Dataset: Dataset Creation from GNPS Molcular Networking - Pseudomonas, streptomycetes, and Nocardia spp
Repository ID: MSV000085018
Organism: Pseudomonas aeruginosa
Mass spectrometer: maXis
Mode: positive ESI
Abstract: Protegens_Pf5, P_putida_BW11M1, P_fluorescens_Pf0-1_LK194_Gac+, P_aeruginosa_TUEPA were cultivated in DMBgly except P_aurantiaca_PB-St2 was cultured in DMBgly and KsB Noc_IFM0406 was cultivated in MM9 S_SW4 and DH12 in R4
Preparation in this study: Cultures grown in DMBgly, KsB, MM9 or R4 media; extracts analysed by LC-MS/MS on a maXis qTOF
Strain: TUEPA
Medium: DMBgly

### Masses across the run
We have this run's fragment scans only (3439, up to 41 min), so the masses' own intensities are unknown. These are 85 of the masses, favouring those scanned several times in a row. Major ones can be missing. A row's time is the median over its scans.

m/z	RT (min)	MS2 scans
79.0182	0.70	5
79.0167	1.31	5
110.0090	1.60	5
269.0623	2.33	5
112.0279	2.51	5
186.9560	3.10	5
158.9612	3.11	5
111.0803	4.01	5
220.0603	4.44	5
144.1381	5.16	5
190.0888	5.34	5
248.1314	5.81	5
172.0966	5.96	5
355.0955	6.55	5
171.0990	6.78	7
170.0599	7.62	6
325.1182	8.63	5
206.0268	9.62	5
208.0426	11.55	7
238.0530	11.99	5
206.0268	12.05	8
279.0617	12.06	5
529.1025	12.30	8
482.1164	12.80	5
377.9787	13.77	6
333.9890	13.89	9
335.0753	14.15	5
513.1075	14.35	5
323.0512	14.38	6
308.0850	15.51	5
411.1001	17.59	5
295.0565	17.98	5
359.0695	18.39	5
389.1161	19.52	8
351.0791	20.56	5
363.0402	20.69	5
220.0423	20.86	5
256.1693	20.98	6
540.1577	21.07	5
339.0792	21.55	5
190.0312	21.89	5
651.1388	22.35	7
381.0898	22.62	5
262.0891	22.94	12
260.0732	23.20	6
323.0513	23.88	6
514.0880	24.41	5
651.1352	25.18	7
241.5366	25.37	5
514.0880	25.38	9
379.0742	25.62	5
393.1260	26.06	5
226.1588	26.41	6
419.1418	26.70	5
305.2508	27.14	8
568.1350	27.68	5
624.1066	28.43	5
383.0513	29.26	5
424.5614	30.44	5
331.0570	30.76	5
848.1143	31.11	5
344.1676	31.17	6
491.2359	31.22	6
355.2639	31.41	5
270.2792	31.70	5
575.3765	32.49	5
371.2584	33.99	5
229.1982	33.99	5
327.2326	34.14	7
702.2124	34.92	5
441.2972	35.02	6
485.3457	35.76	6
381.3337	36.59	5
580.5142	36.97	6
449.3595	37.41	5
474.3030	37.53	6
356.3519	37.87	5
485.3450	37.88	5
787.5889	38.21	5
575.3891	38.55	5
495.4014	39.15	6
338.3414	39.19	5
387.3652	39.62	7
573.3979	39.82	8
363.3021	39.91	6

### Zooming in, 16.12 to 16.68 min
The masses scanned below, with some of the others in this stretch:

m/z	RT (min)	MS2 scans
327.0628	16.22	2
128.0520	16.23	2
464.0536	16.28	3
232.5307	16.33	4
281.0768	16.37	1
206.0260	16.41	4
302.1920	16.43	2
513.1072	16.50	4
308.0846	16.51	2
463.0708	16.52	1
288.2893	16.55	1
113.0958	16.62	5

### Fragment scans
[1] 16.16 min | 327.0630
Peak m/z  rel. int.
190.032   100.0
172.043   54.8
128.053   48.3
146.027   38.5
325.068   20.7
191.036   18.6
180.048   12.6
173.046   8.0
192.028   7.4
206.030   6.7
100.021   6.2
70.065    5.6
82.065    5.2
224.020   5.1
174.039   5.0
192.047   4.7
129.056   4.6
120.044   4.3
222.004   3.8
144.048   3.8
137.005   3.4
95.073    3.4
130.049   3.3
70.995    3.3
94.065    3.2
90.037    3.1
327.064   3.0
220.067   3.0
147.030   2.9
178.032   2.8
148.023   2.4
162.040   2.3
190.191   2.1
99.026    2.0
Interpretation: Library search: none. Formula: undetermined. Fragments with one fitting formula: 82.065 C5H8N+, 70.065 C4H8N+.

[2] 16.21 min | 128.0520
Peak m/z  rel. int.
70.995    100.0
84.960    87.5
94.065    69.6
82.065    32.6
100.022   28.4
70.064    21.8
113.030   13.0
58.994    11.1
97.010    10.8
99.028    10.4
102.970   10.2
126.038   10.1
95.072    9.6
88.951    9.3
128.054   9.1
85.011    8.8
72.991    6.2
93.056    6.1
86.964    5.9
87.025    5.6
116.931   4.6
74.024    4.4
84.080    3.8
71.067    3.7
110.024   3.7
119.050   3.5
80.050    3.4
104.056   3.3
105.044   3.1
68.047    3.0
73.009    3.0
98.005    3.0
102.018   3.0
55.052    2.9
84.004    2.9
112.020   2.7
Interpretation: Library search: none. Formula: undetermined. Precursor loses C2H4 to 100.022, CH5N to 97.010, H2S to 94.065. Fragments with one fitting formula: 94.065 C6H8N+, 82.065 C5H8N+.

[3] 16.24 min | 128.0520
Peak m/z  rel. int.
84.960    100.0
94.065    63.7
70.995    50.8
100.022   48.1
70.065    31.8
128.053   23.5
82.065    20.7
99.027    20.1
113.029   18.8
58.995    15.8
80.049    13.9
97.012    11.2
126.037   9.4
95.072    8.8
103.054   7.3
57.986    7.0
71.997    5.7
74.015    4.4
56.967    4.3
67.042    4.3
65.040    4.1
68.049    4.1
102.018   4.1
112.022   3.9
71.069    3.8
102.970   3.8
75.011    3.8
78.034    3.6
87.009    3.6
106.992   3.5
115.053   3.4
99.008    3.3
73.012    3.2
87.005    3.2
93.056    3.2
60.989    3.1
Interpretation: Tentative composition C6H10NS+. Possibly formed in the source.
Peaks:
- 128.053 C6H10NS+ precursor
- 100.022 C4H6NS+
- 99.027 C5H7S+
- 94.065 C6H8N+
- 82.065 C5H8N+
- 80.049 C5H6N+
- 70.995 C3H3S+
- 70.065 C4H8N+
- 68.049 C4H6N+
- 58.995 C2H3S+

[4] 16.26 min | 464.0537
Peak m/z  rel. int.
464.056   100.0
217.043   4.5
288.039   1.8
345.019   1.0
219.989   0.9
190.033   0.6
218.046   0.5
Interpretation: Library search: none. Formula: undetermined.

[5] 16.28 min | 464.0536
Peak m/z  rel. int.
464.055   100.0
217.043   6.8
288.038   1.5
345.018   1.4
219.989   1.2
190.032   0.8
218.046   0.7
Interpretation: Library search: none. Formula: undetermined.

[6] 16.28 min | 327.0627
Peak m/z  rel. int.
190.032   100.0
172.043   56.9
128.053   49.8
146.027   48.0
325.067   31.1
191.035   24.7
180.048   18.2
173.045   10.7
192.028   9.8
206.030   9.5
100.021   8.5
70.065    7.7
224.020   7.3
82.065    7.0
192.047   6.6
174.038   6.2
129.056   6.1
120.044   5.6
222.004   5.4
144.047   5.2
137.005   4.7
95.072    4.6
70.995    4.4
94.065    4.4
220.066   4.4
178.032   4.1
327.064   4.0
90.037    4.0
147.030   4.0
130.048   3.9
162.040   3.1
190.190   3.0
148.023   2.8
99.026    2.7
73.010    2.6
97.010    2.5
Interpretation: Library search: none. Formula: undetermined. Fragments with one fitting formula: 82.065 C5H8N+, 70.065 C4H8N+.

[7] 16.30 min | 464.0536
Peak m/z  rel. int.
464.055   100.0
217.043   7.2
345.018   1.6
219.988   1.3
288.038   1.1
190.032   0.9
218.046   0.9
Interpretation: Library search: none. Formula: undetermined.

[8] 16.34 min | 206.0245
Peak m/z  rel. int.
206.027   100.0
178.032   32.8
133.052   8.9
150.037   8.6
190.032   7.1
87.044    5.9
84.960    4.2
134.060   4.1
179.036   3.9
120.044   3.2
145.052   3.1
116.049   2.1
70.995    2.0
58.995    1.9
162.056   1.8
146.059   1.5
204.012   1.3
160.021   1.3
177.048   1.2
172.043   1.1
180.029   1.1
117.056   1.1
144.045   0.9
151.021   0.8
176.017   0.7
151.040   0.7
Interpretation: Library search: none. Formula: undetermined. Fragments with one fitting formula: 87.044 C4H7O2+.

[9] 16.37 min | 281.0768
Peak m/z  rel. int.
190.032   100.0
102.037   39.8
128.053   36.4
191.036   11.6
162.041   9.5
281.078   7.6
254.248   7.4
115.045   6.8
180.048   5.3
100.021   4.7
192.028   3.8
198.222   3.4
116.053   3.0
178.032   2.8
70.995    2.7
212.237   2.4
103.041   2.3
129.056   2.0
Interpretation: [M+H]+ of C13H16N2OS2; a weak lead is CN1CCSC1C1CSC(c2ccccc2O)=N1 or something close to it.
Candidates for C13H16N2OS2 [M+H]+, with the chance of each:
- 38% CN1CCSC1C1CSC(c2ccccc2O)=N1
- 62% none of these
Peaks:
- 281.078 C13H17N2OS2+ precursor
- 180.048 C9H10NOS+
- 162.041 C6H12NS2+
- 128.053 C6H10NS+
- 102.037 C4H8NS+
- 100.021 C4H6NS+

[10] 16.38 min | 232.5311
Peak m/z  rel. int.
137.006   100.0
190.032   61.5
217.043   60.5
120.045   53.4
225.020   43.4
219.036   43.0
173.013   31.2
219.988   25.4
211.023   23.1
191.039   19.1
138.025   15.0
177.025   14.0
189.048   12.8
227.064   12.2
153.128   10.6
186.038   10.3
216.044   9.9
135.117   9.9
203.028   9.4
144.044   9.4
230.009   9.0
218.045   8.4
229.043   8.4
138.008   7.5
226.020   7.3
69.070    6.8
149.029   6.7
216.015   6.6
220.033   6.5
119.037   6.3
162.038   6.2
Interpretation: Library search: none. Formula: undetermined.

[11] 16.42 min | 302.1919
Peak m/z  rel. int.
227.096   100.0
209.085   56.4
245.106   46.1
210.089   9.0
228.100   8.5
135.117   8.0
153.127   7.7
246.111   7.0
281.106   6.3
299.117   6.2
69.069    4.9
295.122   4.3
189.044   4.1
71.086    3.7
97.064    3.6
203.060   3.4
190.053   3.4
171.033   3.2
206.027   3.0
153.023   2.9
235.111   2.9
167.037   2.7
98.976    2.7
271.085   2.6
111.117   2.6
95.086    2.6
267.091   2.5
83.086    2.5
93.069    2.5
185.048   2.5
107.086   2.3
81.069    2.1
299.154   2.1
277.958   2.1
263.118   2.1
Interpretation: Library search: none. Formula: undetermined. Fragments with one fitting formula: 135.117 C10H15+.

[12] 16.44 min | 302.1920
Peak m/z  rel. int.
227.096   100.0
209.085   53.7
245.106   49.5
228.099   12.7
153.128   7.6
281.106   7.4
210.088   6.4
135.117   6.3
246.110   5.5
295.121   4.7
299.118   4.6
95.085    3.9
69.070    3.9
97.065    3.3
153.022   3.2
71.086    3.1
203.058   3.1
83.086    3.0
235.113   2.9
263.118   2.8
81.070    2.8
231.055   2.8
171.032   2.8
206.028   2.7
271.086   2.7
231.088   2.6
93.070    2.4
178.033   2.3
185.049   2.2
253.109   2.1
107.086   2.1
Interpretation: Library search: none. Formula: undetermined. Fragments with one fitting formula: 135.117 C10H15+.

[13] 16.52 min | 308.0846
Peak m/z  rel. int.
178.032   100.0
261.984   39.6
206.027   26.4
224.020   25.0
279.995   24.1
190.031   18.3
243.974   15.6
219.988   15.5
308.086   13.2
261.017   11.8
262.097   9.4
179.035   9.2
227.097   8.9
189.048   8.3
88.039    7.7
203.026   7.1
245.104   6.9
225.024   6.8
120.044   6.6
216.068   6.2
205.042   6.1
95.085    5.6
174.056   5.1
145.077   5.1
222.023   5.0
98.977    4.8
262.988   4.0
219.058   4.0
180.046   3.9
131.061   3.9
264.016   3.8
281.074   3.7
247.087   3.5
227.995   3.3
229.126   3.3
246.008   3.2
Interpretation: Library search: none. Formula: undetermined. Fragments with one fitting formula: 95.085 C7H11+, 88.039 C3H6NO2+.

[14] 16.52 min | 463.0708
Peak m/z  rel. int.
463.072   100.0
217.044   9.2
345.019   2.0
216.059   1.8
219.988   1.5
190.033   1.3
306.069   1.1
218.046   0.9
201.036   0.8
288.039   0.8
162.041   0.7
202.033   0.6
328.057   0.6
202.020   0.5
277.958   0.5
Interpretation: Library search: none. Candidate ion formulas, none certain: C17H20N4NaO6S2+, score 0.15.

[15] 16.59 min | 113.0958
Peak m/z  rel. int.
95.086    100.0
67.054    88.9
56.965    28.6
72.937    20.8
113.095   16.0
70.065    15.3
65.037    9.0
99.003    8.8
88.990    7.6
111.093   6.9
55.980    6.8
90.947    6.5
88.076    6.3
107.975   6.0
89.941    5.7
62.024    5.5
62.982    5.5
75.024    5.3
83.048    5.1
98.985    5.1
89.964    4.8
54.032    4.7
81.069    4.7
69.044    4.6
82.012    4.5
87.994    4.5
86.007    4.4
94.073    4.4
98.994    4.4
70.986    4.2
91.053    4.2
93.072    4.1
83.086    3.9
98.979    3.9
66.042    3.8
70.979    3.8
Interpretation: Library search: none. Formula: undetermined. Precursor loses H2O to 95.086, C2H6O to 67.054. Fragments with one fitting formula: 95.086 C7H11+, 70.065 C4H8N+, 67.054 C5H7+. Commonly read as 70.065 (proline immonium), though other structures fit.

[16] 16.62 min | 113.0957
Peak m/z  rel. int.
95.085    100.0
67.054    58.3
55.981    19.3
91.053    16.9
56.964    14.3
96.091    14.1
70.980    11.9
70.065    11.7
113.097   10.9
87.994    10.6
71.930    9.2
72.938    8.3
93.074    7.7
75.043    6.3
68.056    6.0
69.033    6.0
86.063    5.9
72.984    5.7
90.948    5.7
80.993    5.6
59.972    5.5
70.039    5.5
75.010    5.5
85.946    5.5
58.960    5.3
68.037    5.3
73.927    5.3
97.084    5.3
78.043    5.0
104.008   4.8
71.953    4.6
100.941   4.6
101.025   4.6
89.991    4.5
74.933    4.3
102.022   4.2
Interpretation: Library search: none. Formula: undetermined. Precursor loses H2O to 95.085, C2H6O to 67.054. Fragments with one fitting formula: 95.085 C7H11+, 70.065 C4H8N+, 67.054 C5H7+.

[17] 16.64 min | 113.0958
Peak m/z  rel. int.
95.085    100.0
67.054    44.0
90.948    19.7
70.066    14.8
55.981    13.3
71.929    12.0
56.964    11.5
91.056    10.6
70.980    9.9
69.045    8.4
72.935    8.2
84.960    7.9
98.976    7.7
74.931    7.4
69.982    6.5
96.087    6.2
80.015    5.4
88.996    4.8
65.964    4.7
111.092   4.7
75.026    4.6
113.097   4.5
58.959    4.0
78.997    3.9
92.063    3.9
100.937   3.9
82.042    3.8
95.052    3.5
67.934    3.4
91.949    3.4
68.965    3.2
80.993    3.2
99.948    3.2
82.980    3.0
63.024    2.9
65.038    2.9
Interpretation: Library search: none. Formula: undetermined. Precursor loses H2O to 95.085, C2H6O to 67.054. Fragments with one fitting formula: 95.085 C7H11+, 69.045 C3H5N2+, 67.054 C5H7+.

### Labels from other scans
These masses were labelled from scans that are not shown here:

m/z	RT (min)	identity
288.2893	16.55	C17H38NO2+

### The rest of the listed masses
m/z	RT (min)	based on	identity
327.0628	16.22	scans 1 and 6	unknown
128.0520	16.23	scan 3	tentatively C6H10NS+
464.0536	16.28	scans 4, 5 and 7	unknown
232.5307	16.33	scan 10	unknown
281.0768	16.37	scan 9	tentatively CN1CCSC1C1CSC(c2ccccc2O)=N1 or an isomer, C13H16N2OS2 [M+H]+
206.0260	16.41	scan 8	unknown
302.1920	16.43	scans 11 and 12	unknown
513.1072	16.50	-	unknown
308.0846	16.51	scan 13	unknown
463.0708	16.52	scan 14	unknown
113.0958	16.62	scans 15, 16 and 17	unknown